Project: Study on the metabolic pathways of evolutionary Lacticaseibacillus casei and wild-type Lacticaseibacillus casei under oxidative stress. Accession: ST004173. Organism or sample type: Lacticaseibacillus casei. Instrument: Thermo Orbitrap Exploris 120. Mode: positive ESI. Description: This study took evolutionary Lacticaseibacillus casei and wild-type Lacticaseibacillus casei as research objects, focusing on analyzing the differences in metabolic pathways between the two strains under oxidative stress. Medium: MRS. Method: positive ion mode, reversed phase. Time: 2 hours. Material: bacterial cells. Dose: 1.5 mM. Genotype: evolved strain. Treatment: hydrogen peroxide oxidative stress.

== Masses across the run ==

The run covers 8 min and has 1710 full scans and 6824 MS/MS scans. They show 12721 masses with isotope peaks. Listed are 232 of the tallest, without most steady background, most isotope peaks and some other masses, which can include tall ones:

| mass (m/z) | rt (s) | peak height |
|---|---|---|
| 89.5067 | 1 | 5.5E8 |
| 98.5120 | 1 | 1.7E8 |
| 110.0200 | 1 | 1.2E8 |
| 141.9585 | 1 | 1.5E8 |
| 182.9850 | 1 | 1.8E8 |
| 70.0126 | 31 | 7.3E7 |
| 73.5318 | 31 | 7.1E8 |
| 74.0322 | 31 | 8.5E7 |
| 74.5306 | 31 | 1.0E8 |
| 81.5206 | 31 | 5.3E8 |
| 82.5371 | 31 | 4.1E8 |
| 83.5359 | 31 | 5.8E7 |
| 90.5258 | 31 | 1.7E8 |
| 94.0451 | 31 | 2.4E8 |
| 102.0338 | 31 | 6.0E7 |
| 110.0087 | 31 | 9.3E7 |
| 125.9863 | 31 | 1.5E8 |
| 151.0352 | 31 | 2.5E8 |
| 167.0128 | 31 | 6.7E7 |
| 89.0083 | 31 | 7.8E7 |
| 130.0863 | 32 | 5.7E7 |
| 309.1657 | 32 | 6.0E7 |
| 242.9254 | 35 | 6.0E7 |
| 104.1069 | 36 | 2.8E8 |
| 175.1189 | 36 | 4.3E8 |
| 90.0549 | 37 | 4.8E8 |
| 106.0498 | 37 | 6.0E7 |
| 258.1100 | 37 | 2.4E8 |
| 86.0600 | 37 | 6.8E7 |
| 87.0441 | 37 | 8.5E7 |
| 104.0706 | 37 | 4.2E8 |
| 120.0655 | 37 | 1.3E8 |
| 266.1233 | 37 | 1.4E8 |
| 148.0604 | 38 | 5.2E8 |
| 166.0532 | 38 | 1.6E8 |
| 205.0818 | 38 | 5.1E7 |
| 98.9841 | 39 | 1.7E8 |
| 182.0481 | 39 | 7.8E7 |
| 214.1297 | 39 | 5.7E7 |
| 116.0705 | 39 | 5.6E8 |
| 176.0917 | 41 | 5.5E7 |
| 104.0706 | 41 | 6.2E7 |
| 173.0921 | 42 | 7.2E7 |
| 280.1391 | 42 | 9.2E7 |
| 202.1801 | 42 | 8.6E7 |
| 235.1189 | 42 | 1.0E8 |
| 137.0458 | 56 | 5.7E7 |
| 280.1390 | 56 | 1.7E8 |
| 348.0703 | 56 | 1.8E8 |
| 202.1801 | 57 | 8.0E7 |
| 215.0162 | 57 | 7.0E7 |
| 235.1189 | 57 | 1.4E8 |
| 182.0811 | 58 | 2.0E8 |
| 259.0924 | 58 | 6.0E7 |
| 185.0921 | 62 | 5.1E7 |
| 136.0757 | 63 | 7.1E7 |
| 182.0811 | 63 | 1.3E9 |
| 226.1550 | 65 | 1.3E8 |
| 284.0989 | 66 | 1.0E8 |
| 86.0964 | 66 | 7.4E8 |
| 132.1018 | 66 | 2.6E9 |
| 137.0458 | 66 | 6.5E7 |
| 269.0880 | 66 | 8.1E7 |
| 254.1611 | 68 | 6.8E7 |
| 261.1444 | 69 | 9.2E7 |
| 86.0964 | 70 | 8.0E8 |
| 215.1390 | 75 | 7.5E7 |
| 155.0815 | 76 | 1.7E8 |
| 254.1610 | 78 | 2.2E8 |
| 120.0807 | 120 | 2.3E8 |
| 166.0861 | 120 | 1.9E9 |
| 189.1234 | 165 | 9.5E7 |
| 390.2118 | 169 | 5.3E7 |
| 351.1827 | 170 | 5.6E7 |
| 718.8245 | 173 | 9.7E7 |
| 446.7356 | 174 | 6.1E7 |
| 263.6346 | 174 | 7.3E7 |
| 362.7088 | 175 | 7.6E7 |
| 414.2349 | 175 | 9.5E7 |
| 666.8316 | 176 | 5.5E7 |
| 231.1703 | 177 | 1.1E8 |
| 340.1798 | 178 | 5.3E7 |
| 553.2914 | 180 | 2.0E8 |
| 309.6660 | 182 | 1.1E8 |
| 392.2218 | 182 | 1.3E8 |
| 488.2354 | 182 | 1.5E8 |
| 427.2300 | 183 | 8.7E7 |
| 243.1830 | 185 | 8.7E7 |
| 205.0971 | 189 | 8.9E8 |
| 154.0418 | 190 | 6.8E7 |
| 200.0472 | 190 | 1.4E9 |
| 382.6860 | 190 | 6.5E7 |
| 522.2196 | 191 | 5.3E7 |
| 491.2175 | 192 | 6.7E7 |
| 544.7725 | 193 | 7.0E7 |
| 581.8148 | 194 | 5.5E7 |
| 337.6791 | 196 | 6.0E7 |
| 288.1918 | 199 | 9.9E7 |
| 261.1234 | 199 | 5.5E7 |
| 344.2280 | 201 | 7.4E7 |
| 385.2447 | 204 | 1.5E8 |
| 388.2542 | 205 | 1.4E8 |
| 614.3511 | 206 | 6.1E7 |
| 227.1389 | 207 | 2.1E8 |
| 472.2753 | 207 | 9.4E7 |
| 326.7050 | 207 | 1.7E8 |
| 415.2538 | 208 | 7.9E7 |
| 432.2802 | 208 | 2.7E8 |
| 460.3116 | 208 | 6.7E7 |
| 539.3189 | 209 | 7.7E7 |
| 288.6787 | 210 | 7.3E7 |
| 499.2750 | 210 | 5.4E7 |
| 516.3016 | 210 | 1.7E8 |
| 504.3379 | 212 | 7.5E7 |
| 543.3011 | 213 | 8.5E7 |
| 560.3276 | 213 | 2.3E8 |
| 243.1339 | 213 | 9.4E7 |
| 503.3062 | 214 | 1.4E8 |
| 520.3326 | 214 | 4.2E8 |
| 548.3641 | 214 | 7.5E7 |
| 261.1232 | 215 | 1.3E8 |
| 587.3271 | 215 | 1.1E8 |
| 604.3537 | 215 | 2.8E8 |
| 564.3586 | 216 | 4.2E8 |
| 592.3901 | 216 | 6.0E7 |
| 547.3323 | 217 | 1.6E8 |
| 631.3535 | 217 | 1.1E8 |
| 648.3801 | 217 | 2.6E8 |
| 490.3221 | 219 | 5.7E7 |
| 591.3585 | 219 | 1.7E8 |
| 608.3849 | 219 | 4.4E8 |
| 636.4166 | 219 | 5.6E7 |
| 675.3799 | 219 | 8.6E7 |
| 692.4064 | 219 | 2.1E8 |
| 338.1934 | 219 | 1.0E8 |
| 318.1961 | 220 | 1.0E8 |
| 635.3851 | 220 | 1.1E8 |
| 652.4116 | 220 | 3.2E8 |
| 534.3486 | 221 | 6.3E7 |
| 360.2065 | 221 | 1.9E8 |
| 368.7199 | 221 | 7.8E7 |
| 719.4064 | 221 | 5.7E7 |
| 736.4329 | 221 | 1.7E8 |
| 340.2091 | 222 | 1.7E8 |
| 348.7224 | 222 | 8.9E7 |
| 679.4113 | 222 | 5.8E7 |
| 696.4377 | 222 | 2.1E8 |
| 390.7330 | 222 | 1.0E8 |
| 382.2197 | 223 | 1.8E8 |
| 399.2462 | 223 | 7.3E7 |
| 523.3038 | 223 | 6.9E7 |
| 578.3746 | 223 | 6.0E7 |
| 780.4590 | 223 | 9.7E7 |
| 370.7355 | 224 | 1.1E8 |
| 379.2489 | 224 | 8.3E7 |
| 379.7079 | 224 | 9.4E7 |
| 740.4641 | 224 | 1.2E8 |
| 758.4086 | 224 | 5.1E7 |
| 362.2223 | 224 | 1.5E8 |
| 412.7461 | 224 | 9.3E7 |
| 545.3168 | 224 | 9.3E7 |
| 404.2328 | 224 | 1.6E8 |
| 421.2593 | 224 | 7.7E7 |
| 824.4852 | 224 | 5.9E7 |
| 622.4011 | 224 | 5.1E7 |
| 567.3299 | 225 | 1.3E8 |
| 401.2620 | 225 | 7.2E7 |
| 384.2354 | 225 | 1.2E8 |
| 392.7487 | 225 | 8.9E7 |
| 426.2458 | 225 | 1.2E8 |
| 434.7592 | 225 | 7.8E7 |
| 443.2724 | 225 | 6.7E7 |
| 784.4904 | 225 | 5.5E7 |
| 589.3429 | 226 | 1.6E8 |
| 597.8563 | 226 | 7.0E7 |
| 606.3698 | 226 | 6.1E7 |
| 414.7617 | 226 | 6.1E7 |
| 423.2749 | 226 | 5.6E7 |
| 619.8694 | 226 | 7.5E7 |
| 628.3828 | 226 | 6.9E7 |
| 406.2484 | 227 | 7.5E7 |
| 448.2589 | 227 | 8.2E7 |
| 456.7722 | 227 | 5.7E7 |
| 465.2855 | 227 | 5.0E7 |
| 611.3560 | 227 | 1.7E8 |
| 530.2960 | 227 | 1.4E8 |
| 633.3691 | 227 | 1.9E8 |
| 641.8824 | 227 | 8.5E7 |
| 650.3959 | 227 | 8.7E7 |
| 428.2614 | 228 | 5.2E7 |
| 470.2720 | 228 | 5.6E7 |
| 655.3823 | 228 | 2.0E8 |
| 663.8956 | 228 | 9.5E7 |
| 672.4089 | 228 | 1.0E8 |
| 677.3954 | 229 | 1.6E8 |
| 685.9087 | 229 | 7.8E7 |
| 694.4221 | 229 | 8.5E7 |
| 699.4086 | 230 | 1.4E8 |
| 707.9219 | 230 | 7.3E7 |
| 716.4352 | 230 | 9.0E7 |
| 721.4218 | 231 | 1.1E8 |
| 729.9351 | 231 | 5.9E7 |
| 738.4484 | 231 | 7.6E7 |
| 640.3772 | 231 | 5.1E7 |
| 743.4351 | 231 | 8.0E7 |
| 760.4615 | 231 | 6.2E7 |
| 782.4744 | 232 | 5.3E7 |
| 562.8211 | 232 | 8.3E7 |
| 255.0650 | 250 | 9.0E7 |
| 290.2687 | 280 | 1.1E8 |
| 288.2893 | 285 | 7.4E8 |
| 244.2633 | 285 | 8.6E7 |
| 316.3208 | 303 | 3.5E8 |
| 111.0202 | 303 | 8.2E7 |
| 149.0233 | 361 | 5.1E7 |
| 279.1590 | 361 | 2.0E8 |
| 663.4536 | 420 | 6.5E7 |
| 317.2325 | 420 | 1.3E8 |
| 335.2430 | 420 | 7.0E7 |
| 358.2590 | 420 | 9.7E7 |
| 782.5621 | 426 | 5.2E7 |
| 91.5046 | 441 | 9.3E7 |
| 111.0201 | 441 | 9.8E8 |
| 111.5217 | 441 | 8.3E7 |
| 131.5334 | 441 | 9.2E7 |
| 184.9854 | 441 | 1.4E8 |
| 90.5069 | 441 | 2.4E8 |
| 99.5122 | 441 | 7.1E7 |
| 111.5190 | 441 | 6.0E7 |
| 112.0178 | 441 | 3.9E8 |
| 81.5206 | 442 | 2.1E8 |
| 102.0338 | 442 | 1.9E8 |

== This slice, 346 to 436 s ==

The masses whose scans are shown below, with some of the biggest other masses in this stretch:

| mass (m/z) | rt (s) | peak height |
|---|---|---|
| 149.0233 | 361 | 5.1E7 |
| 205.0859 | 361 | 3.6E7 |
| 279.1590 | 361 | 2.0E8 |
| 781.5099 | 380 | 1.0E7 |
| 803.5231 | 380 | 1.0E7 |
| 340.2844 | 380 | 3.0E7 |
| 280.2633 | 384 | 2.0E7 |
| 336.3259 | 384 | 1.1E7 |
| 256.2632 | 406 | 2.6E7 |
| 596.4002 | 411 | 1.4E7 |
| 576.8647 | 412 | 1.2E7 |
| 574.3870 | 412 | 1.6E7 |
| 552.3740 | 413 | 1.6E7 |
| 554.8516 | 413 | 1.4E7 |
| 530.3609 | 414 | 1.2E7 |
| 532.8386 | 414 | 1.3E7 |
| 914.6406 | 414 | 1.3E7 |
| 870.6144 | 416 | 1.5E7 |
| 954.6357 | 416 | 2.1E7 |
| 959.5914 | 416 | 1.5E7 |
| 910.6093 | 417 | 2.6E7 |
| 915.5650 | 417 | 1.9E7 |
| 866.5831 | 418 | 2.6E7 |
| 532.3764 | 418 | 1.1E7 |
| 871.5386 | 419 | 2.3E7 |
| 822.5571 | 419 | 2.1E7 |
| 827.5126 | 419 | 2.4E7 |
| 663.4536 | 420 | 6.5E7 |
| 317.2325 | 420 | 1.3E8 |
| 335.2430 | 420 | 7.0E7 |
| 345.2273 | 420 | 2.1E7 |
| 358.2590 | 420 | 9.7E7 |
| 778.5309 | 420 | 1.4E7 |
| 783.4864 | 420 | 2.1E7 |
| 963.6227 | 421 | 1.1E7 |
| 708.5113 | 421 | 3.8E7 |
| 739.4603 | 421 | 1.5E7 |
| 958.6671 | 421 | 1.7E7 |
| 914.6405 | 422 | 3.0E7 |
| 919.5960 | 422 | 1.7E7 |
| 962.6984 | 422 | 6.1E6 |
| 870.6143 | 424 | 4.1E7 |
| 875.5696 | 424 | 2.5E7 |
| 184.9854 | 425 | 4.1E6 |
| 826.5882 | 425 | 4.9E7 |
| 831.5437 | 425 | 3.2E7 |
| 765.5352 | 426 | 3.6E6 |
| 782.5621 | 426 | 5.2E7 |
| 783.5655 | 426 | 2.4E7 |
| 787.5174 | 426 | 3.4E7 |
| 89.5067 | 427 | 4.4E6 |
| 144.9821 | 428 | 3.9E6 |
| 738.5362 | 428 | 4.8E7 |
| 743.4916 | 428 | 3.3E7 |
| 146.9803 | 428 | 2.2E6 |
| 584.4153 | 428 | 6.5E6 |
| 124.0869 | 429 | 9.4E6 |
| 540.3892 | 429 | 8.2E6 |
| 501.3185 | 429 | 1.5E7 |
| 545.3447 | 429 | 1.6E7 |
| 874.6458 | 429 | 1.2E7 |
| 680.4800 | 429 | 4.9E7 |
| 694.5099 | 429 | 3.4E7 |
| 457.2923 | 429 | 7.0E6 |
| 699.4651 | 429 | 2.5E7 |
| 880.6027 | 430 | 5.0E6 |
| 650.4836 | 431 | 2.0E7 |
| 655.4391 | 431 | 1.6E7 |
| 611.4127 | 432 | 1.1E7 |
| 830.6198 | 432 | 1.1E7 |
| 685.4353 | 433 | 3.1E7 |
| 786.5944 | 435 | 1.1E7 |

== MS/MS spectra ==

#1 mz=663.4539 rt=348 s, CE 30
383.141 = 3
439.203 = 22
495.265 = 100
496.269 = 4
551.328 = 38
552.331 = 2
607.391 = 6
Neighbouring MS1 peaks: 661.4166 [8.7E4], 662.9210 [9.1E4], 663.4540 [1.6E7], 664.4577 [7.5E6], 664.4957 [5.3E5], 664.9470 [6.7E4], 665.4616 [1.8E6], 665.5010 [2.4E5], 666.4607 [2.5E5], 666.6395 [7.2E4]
Level 2: Tris(2,4-di-tert-butylphenyl)phosphate | C42H63O4P | [M+H]+ | CC(C)(C)c1cc(C(C)(C)C)ccc1OP(=O)(Oc1ccc(C(C)(C)C)cc1C(C)(C)C)Oc1ccc(C(C)(C)C)cc1C(C)(C)C A positional isomer or stereoisomer could give the same spectrum. Belongs to Organic acids and derivatives > Organic phosphoric acids and derivatives.
Assigned peaks:
  383.141 C22H24O4P+
  439.203 C26H32O4P+
  495.265 C30H40O4P+
  551.328 C34H48O4P+
  607.391 C38H56O4P+

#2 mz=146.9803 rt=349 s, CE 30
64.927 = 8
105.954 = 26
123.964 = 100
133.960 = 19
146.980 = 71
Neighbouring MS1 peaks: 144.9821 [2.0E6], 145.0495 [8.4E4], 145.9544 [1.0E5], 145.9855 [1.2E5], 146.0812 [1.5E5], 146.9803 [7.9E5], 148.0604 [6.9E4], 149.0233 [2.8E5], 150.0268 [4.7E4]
Likely inorganic or metal-containing ion.

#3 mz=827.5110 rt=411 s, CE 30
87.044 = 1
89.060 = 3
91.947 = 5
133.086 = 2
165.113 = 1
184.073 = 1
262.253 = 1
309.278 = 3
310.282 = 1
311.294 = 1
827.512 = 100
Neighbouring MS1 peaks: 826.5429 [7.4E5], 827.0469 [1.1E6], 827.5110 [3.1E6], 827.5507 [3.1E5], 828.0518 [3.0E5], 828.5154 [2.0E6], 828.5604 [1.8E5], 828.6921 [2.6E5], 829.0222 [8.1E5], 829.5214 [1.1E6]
Ion formula probably C42H76NaO14+. Another ion of the same compound would help confirm this.
Assigned peaks:
  87.044 C4H7O2+
  89.060 C4H9O2+
  133.086 C6H13O3+
  309.278 C20H37O2+
  311.294 C20H39O2+
  827.512 precursor

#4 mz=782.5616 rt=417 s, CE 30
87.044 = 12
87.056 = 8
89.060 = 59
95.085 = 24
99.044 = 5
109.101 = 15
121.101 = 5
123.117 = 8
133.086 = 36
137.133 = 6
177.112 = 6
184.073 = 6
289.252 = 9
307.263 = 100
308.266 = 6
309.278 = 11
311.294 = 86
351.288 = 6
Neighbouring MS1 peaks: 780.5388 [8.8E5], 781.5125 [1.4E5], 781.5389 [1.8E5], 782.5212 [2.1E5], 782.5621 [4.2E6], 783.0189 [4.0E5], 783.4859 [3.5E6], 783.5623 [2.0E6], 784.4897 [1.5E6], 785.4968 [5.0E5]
Low-mass fragments fit 137.133 C10H17+, 133.086 C6H13O3+, 123.117 C9H15+, 109.101 C8H13+, 99.044 C5H7O2+, 95.085 C7H11+, 89.060 C4H9O2+, 87.056 C3H7N2O+, 87.044 C4H7O2+. Often a marker: 133.086 (polyethylene glycol unit), 89.060 (polyethylene glycol unit); isomers are possible.

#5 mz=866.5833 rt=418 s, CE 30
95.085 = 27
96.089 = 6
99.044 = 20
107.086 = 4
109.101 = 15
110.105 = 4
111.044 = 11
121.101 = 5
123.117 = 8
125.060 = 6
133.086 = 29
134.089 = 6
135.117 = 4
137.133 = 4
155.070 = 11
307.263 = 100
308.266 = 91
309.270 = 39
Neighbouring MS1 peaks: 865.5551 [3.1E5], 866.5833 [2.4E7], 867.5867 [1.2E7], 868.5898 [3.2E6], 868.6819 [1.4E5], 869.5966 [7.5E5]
Ion formula probably C44H84NO15+.
Assigned peaks:
  95.085 C7H11+
  99.044 C5H7O2+
  107.086 C8H11+
  109.101 C8H13+
  111.044 C6H7O2+
  121.101 C9H13+
  123.117 C9H15+
  125.060 C7H9O2+
  133.086 C6H13O3+
  137.133 C10H17+
  155.070 C8H11O3+
  307.263 C20H35O2+

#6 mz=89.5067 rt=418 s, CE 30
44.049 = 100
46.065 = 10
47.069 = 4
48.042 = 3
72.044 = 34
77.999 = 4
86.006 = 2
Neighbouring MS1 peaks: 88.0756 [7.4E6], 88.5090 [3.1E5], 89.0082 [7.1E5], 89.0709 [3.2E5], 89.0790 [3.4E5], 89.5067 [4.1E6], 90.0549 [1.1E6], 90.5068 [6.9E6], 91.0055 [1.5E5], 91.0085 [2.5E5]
No confident match or formula.

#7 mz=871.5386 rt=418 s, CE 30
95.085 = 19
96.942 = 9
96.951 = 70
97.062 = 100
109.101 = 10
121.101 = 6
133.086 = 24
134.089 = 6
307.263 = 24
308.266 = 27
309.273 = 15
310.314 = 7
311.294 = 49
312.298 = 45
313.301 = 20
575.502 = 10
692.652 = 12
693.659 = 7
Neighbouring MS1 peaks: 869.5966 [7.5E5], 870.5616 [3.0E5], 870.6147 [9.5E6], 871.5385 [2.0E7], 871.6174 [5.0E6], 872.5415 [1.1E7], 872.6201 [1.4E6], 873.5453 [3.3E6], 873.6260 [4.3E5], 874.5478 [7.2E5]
Low-mass fragments fit 133.086 C6H13O3+, 121.101 C9H13+, 109.101 C8H13+, 95.085 C7H11+. Often a marker: 133.086 (polyethylene glycol unit); isomers are possible.

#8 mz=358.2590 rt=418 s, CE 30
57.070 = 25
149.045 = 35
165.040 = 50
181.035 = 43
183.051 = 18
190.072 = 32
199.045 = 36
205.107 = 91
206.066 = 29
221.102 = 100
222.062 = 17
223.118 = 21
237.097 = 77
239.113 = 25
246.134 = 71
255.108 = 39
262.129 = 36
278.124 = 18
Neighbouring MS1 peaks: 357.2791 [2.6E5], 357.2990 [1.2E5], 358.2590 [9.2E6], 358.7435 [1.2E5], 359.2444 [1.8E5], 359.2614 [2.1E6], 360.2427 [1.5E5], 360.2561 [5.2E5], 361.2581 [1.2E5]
Low-mass fragments fit 149.045 C5H9O5+, 57.070 C4H9+.

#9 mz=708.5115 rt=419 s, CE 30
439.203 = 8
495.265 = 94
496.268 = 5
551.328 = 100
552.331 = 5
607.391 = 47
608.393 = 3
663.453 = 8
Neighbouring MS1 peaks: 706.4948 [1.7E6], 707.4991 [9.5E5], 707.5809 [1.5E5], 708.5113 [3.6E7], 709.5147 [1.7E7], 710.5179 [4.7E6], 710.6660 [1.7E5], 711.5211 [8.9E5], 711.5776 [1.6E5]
Tentative formulas, best first: C44H71NO4P+ 0.35.

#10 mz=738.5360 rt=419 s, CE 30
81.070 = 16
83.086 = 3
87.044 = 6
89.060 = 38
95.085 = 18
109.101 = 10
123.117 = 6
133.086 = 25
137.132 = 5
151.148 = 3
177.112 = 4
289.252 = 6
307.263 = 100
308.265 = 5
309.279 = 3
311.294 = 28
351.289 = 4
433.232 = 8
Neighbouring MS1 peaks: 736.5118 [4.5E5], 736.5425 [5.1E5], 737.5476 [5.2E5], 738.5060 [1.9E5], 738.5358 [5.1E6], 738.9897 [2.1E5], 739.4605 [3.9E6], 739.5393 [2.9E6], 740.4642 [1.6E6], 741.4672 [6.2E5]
Tentatively CCCCCC=CCC=CCCCCCCCC(=O)OCCOCCOCCOCCOCCOCCOCCOCCOCCOCCO or a related isomer (C38H72O12, [M+NH4]+). Likely class: Fatty Acyls.
Assigned peaks:
  81.070 C6H9+
  87.044 C4H7O2+
  89.060 C4H9O2+
  95.085 C7H11+
  109.101 C8H13+
  123.117 C9H15+
  133.086 C6H13O3+
  137.132 C10H17+
  177.112 C8H17O4+
  289.252 C20H33O+
  307.263 C20H35O2+
  311.294 C20H39O2+

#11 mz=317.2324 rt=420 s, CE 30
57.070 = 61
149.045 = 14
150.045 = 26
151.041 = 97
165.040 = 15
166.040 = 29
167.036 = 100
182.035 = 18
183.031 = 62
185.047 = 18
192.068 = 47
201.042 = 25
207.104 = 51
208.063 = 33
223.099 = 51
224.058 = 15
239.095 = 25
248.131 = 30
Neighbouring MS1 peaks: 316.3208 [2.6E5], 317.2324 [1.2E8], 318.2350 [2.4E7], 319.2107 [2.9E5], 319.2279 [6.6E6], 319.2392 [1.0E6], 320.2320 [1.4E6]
Low-mass fragments fit 149.045 C5H9O5+, 57.070 C4H9+.

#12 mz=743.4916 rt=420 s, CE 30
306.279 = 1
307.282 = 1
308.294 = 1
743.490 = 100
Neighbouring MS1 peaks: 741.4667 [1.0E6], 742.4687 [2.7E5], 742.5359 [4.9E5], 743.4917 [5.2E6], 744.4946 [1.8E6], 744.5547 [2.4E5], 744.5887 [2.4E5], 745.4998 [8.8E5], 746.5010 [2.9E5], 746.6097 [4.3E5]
Elutes with scan 10, and the two masses fit one molecule, C38H72O12, as [M+NH4]+ there and [M+Na]+ here. The ion is then C38H72NaO12+.

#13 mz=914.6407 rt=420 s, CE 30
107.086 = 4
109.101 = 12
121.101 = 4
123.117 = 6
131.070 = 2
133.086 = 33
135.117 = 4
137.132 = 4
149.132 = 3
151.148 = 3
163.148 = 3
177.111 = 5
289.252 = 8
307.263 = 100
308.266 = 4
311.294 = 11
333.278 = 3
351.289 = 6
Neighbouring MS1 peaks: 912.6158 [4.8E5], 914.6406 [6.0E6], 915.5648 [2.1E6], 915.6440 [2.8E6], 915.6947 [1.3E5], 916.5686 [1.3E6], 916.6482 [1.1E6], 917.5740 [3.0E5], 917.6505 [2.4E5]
Low-mass fragments fit 133.086 C6H13O3+, 123.117 C9H15+, 109.101 C8H13+. Often a marker: 133.086 (polyethylene glycol unit); isomers are possible.

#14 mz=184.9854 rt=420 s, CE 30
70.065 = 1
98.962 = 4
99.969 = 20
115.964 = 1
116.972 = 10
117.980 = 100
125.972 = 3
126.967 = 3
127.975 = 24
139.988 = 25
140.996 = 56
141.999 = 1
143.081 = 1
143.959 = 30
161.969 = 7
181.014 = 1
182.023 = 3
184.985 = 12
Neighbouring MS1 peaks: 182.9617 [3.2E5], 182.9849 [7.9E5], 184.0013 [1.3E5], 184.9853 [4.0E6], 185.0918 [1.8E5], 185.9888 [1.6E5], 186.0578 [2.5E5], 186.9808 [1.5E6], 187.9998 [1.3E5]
Likely inorganic or metal-containing ion.

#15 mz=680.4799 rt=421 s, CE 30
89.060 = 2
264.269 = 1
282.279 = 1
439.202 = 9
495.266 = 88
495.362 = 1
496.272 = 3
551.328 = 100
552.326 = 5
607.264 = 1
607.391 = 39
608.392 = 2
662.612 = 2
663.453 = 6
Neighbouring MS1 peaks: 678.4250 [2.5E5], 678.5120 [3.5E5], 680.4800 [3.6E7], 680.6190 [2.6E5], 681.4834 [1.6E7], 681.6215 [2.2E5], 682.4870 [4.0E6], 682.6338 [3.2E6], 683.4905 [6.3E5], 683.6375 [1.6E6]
Tentatively Tris(2,4-di-tert-butylphenyl)phosphate, CC(C)(C)c1ccc(OP(=O)(Oc2ccc(C(C)(C)C)cc2C(C)(C)C)Oc2ccc(C(C)(C)C)cc2C(C)(C)C)c(C(C)(C)C)c1 (C42H63O4P, [M+NH4]+). Likely class: Organic phosphoric acids and derivatives.
Assigned peaks:
  439.202 C26H32O4P+
  495.266 C30H40O4P+
  551.328 C34H48O4P+
  607.391 C38H56O4P+
  663.453 C42H64O4P+
Ranked candidates for C42H63O4P [M+NH4]+:
  Tris(2,4-di-tert-butylphenyl)phosphate, CC(C)(C)c1ccc(OP(=O)(Oc2ccc(C(C)(C)C)cc2C(C)(C)C)Oc2ccc(C(C)(C)C)cc2C(C)(C)C)c(C(C)(C)C)c1 (63%)
  not listed (37%)

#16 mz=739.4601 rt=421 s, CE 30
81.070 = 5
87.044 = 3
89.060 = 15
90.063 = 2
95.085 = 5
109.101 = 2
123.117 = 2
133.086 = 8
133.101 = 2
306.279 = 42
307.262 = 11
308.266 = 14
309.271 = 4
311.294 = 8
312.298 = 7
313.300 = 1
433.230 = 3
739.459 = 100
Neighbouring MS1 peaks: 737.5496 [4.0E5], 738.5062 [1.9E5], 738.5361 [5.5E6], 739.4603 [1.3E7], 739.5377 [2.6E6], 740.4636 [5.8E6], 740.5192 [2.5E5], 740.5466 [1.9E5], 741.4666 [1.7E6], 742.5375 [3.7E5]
Low-mass fragments fit 133.101 C10H13+, 133.086 C6H13O3+, 123.117 C9H15+, 109.101 C8H13+, 95.085 C7H11+, 89.060 C4H9O2+, 87.044 C4H7O2+, 81.070 C6H9+. Often a marker: 133.086 (polyethylene glycol unit), 89.060 (polyethylene glycol unit); isomers are possible.

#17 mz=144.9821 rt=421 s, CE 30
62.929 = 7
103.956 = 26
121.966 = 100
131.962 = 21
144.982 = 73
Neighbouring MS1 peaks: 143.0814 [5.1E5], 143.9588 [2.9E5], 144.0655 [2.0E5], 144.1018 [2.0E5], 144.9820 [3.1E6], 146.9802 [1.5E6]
Likely inorganic or metal-containing ion.

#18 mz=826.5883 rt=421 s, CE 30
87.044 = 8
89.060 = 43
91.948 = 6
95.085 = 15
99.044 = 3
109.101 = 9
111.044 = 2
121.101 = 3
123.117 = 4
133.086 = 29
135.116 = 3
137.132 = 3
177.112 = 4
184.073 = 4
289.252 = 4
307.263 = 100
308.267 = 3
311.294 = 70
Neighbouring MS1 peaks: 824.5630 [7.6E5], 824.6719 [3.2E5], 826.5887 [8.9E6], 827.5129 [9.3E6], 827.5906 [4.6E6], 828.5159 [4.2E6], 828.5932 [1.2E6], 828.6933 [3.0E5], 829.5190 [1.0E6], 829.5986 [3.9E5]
Likely formula C42H80O14 ([M+NH4]+, ion C42H84NO14+). A better scan would help confirm this.
Assigned peaks:
  87.044 C4H7O2+
  89.060 C4H9O2+
  95.085 C7H11+
  109.101 C8H13+
  123.117 C9H15+
  133.086 C6H13O3+
  177.112 C8H17O4+
  289.252 C20H33O+
  307.263 C20H35O2+
  311.294 C20H39O2+
Ranked candidates for C42H80O14 [M+NH4]+:
  CCCCCC=CCC=CCCCCCCCC(=O)OCCOCCOCCOCCOCCOCCOCCOCCOCCOCCOCCOCCO (in silico) (13%)
  not listed (87%)

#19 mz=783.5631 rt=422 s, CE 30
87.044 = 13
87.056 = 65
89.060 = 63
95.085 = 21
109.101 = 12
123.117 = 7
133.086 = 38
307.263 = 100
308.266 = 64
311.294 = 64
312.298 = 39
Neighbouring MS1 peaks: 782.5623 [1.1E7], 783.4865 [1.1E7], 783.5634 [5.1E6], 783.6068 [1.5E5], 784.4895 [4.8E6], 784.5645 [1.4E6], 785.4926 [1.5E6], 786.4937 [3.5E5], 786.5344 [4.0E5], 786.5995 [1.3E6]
Ion formula probably C40H80NO13+. What was isolated is the M+1 isotope of that ion. The spectrum may be mixed.

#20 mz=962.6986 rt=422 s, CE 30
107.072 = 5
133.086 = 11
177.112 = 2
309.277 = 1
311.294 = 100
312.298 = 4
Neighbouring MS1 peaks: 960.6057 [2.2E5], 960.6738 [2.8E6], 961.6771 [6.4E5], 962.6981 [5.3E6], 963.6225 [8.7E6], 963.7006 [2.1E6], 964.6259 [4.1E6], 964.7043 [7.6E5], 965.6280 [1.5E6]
Likely formula C48H96O17 ([M+NH4]+, ion C48H100NO17+).
Assigned peaks:
  133.086 C6H13O3+
  311.294 C20H39O2+
Ranked candidates for C48H96O17 [M+NH4]+:
  CCCCCCCCCCCCCCCCCC(=O)OCCOCCOCCOCCOCCOCCOCCOCCOCCOCCOCCOCCOCCOCCOCCO (in silico) (16%)
  not listed (84%)

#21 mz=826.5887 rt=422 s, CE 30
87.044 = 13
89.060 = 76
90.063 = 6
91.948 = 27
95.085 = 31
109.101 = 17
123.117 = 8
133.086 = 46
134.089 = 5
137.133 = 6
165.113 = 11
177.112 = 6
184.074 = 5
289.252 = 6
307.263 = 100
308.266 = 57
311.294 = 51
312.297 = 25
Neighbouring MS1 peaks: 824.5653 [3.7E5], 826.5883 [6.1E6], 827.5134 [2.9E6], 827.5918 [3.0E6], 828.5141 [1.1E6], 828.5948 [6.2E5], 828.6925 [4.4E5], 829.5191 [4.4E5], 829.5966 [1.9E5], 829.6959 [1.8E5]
Likely formula C42H80O14 ([M+NH4]+, ion C42H84NO14+). A better scan would help confirm this.
Assigned peaks:
  87.044 C4H7O2+
  89.060 C4H9O2+
  95.085 C7H11+
  109.101 C8H13+
  123.117 C9H15+
  133.086 C6H13O3+
  137.133 C10H17+
  177.112 C8H17O4+
  289.252 C20H33O+
  307.263 C20H35O2+
  311.294 C20H39O2+
Ranked candidates for C42H80O14 [M+NH4]+:
  CCCCCC=CCC=CCCCCCCCC(=O)OCCOCCOCCOCCOCCOCCOCCOCCOCCOCCOCCOCCO (in silico) (13%)
  not listed (87%)

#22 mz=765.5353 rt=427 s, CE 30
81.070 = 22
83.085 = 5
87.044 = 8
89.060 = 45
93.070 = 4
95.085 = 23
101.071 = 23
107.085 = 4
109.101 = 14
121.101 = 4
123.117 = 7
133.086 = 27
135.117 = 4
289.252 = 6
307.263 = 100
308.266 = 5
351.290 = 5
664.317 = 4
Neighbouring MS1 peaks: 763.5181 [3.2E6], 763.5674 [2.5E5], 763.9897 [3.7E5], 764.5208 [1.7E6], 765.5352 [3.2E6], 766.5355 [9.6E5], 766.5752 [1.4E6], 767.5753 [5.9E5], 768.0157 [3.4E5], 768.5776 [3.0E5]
Ion formula probably C40H77O13+. Another ion of the same compound would help confirm this.
Assigned peaks:
  81.070 C6H9+
  83.085 C6H11+
  87.044 C4H7O2+
  89.060 C4H9O2+
  93.070 C7H9+
  95.085 C7H11+
  109.101 C8H13+
  121.101 C9H13+
  123.117 C9H15+
  133.086 C6H13O3+
  135.117 C10H15+
  289.252 C20H33O+
  307.263 C20H35O2+
  351.290 C22H39O3+

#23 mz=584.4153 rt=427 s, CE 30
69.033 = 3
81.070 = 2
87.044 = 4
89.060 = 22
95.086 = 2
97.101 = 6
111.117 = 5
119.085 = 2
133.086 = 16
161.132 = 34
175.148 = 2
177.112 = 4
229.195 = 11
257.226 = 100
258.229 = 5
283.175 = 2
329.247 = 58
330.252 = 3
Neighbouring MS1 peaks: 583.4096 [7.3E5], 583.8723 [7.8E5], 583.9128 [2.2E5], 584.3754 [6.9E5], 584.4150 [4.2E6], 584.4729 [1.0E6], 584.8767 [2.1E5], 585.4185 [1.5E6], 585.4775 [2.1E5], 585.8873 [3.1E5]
Likely formula C32H54O8 ([M+NH4]+, ion C32H58NO8+).
Assigned peaks:
  97.101 C7H13+
  111.117 C8H15+
  161.132 C12H17+
  229.195 C17H25+
  257.226 C19H29+

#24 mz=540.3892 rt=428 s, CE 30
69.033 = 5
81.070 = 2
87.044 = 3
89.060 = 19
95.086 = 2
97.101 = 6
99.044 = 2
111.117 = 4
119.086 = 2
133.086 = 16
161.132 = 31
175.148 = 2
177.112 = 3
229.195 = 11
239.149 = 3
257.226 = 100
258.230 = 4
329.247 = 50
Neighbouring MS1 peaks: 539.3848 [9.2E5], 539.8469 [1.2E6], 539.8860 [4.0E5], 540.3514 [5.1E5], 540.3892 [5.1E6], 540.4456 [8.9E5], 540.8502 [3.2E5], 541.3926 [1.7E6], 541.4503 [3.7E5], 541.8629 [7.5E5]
[M+NH4]+ of C30H50O7, probably CC(C)C1=CC2=CCC3C(C)(C(=O)OCCOCCOCCOCCOCCO)CCCC3(C)C2CC1. Likely class: Prenol lipids.
Assigned peaks:
  69.033 C4H5O+
  97.101 C7H13+
  111.117 C8H15+
  161.132 C12H17+
  229.195 C17H25+
  257.226 C19H29+ (piece *C1(C)CCCC2(C)C3CCC(C(C)C)=CC3=CCC12)
Ranked candidates for C30H50O7 [M+NH4]+:
  CC(C)C1=CC2=CCC3C(C)(C(=O)OCCOCCOCCOCCOCCO)CCCC3(C)C2CC1 (70%)
  not listed (30%)

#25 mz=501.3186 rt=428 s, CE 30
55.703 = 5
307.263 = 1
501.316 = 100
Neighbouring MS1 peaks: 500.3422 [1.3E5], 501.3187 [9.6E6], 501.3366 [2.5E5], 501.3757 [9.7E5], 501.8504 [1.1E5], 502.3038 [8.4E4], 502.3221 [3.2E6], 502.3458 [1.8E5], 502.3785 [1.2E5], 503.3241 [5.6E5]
Composition C28H46NaO6+; not identified further. Another ion of the same compound would help confirm this.

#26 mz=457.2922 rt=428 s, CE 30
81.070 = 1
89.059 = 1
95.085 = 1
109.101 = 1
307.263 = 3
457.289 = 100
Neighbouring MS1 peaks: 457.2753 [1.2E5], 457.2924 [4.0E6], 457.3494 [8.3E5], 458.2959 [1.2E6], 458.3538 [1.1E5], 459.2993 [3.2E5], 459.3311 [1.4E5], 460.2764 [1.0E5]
Tentative formulas, best first: C26H42NaO5+ 0.28. Low-mass fragments fit 109.101 C8H13+, 95.085 C7H11+, 89.059 C4H9O2+, 81.070 C6H9+. Often a marker: 89.059 (polyethylene glycol unit); isomers are possible.

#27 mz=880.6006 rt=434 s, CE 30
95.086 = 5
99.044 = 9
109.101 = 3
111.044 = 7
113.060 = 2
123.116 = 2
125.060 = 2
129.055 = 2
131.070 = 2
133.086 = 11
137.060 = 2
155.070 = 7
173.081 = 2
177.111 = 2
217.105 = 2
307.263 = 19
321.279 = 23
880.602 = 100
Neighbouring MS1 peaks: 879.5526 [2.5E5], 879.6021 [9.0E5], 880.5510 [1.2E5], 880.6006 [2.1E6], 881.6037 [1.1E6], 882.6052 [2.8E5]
Low-mass fragments fit 173.081 C8H13O4+, 155.070 C8H11O3+, 137.060 C8H9O2+, 133.086 C6H13O3+, 131.070 C6H11O3+, 129.055 C6H9O3+, 125.060 C7H9O2+, 123.116 C9H15+, 113.060 C6H9O2+, 111.044 C6H7O2+, 109.101 C8H13+, 99.044 C5H7O2+, 95.086 C7H11+. Often a marker: 133.086 (polyethylene glycol unit); isomers are possible.

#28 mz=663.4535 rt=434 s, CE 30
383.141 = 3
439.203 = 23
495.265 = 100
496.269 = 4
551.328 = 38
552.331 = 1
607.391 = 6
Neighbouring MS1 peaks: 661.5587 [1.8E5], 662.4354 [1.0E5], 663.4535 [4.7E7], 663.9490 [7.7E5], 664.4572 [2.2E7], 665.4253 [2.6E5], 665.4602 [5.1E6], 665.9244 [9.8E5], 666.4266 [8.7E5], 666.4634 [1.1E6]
Neutral formula C42H63O4P ([M+H]+); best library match Tris(2,4-di-tert-butylphenyl)phosphate, SMILES CC(C)(C)c1ccc(OP(=O)(Oc2ccc(C(C)(C)C)cc2C(C)(C)C)Oc2ccc(C(C)(C)C)cc2C(C)(C)C)c(C(C)(C)C)c1. No standard was run, so an isomer is possible. Class: Organic acids and derivatives / Organic phosphoric acids and derivatives.
Assigned peaks:
  383.141 C22H24O4P+
  439.203 C26H32O4P+
  495.265 C30H40O4P+
  551.328 C34H48O4P+
  607.391 C38H56O4P+

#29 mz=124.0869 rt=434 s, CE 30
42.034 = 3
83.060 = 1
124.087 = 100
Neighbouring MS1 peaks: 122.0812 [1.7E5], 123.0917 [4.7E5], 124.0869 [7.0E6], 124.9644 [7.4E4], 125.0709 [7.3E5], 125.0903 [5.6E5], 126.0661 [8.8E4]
Composition C6H10N3+; not identified further.
Assigned peaks:
  42.034 C2H4N+
  83.060 C4H7N2+
  124.087 precursor

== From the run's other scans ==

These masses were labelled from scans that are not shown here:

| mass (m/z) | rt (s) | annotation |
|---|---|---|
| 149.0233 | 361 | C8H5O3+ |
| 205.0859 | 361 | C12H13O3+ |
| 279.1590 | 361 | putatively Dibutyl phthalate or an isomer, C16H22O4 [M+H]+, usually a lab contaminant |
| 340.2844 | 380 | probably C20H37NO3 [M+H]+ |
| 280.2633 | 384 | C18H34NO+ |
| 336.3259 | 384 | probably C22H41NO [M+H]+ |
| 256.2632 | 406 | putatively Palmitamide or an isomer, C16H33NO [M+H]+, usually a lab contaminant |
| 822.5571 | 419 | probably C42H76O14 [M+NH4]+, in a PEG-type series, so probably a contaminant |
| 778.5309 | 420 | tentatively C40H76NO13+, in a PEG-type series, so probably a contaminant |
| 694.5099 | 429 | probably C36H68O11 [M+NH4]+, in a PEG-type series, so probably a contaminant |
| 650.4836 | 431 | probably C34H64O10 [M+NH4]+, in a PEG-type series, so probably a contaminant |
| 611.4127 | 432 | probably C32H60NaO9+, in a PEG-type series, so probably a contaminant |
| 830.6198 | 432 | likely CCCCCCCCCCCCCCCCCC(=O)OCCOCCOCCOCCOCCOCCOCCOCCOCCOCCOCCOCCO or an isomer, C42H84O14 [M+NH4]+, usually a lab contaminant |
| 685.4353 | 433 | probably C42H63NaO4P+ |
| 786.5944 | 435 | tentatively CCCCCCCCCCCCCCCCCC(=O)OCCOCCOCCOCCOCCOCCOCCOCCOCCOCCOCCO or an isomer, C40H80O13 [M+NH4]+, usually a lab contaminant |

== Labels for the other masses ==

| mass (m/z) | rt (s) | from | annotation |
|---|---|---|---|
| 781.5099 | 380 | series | likely an ethoxylated polymer, one of a series 44.026 Da apart in neutral mass |
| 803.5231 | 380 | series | likely an ethoxylated polymer, one of a series 44.026 Da apart in neutral mass |
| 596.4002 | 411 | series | likely an ethoxylated polymer, one of a series 44.026 Da apart in neutral mass |
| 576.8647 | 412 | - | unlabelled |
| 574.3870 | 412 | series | likely an ethoxylated polymer, one of a series 44.026 Da apart in neutral mass |
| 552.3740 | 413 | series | likely an ethoxylated polymer, one of a series 44.026 Da apart in neutral mass |
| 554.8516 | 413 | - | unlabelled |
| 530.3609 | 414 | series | likely an ethoxylated polymer, one of a series 44.026 Da apart in neutral mass |
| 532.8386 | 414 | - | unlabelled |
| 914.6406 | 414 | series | likely an ethoxylated polymer, one of a series 44.026 Da apart in neutral mass |
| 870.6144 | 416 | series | likely an ethoxylated polymer, one of a series 44.026 Da apart in neutral mass |
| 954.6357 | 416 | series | likely an ethoxylated polymer, one of a series 44.026 Da apart in neutral mass |
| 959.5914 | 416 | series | likely an ethoxylated polymer, one of a series 44.026 Da apart in neutral mass |
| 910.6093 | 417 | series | likely an ethoxylated polymer, one of a series 44.026 Da apart in neutral mass |
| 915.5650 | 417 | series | likely an ethoxylated polymer, one of a series 44.026 Da apart in neutral mass |
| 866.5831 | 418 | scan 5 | tentatively C44H84NO15+, in a PEG-type series, so probably a contaminant |
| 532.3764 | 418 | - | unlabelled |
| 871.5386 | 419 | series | likely an ethoxylated polymer, one of a series 44.026 Da apart in neutral mass |
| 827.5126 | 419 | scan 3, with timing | probably [M+Na]+ of the molecule that gives 822.5571 (C42H76O14), in a PEG-type series, so probably a contaminant |
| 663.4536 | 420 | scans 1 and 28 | putatively Tris(2,4-di-tert-butylphenyl)phosphate, C42H63O4P [M+H]+, usually a lab contaminant |
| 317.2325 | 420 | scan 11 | unlabelled |
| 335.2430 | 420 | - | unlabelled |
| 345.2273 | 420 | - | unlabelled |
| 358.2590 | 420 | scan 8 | unlabelled |
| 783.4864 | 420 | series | likely an ethoxylated polymer, one of a series 44.026 Da apart in neutral mass |
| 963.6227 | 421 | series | likely an ethoxylated polymer, one of a series 44.026 Da apart in neutral mass |
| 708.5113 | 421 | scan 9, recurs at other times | unlabelled (perhaps background, or a peak's tail) |
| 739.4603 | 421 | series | likely an ethoxylated polymer, one of a series 44.026 Da apart in neutral mass |
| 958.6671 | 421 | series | likely an ethoxylated polymer, one of a series 44.026 Da apart in neutral mass |
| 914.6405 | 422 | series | likely an ethoxylated polymer, one of a series 44.026 Da apart in neutral mass |
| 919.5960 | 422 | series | likely an ethoxylated polymer, one of a series 44.026 Da apart in neutral mass |
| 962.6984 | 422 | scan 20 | probably C48H96O17 [M+NH4]+ |
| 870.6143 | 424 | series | likely an ethoxylated polymer, one of a series 44.026 Da apart in neutral mass |
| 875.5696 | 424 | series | likely an ethoxylated polymer, one of a series 44.026 Da apart in neutral mass |
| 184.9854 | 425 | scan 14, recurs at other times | probably an inorganic or metal-containing ion (perhaps background, or a peak's tail) |
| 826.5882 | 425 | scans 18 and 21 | probably C42H80O14 [M+NH4]+, in a PEG-type series, so probably a contaminant |
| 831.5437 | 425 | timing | probably [M+Na]+ of the molecule that gives 826.5882 (C42H80O14), in a PEG-type series, so probably a contaminant |
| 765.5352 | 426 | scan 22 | tentatively C40H77O13+, which with 787.5174 and 782.5621 fits [M+H]+ of C40H76O13 |
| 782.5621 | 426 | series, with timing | probably [M+NH4]+ of the molecule that gives 765.5352 (tentatively C40H76O13) |
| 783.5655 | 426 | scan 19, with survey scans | probably an isotope peak of 782.5621 |
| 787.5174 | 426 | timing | probably [M+Na]+ of the molecule that gives 765.5352 (tentatively C40H76O13) |
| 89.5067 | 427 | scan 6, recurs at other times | unlabelled (perhaps background, or a peak's tail) |
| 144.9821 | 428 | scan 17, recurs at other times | probably an inorganic or metal-containing ion (perhaps background, or a peak's tail) |
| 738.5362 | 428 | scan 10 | tentatively CCCCCC=CCC=CCCCCCCCC(=O)OCCOCCOCCOCCOCCOCCOCCOCCOCCOCCO or an isomer, C38H72O12 [M+NH4]+, usually a lab contaminant |
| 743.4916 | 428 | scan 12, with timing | probably [M+Na]+ of the molecule that gives 738.5362 (C38H72O12), usually a lab contaminant |
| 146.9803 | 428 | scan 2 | probably an inorganic or metal-containing ion |
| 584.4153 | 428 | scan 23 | probably C32H54O8 [M+NH4]+ |
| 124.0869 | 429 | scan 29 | C6H10N3+ |
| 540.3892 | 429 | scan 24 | likely CC(C)C1=CC2=CCC3C(C)(C(=O)OCCOCCOCCOCCOCCO)CCCC3(C)C2CC1, C30H50O7 [M+NH4]+, usually a lab contaminant |
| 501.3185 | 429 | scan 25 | probably C28H46NaO6+ |
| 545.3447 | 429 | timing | probably [M+Na]+ of the molecule that gives 540.3892 (C30H50O7), usually a lab contaminant |
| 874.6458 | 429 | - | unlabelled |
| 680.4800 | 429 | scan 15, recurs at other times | tentatively Tris(2,4-di-tert-butylphenyl)phosphate, C42H63O4P [M+NH4]+, usually a lab contaminant (perhaps background, or a peak's tail) |
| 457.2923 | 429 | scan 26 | unlabelled |
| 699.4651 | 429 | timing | probably [M+Na]+ of the molecule that gives 694.5099 (C36H68O11), in a PEG-type series, so probably a contaminant |
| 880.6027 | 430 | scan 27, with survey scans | probably an isotope peak of 879.6013 |
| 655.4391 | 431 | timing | probably [M+Na]+ of the molecule that gives 650.4836 (C34H64O10), in a PEG-type series, so probably a contaminant |

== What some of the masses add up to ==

- At 419 s, 2 masses probably come from one molecule, C42H76O14, in a PEG-type series, so probably a contaminant: 822.5571 [M+NH4]+ and 827.5126 [M+Na]+.
- At 425 s, 2 masses probably come from one molecule, C42H80O14, in a PEG-type series, so probably a contaminant: 826.5882 [M+NH4]+ and 831.5437 [M+Na]+.
- At 426 s, 3 masses probably come from one molecule, C40H76O13: 765.5352 [M+H]+, 787.5174 [M+Na]+ and 782.5621 [M+NH4]+.
- At 428 s, 2 masses probably come from one molecule, tentatively CCCCCC=CCC=CCCCCCCCC(=O)OCCOCCOCCOCCOCCOCCOCCOCCOCCOCCO or an isomer (C38H72O12), usually a lab contaminant: 738.5362 [M+NH4]+ and 743.4916 [M+Na]+.
- At 429 s, 2 masses probably come from one molecule, likely CC(C)C1=CC2=CCC3C(C)(C(=O)OCCOCCOCCOCCOCCO)CCCC3(C)C2CC1 (C30H50O7), usually a lab contaminant: 540.3892 [M+NH4]+ and 545.3447 [M+Na]+.
- At 429 s, 2 masses probably come from one molecule, C36H68O11, in a PEG-type series, so probably a contaminant: 694.5099 [M+NH4]+ and 699.4651 [M+Na]+.
- At 431 s, 2 masses probably come from one molecule, C34H64O10, in a PEG-type series, so probably a contaminant: 650.4836 [M+NH4]+ and 655.4391 [M+Na]+.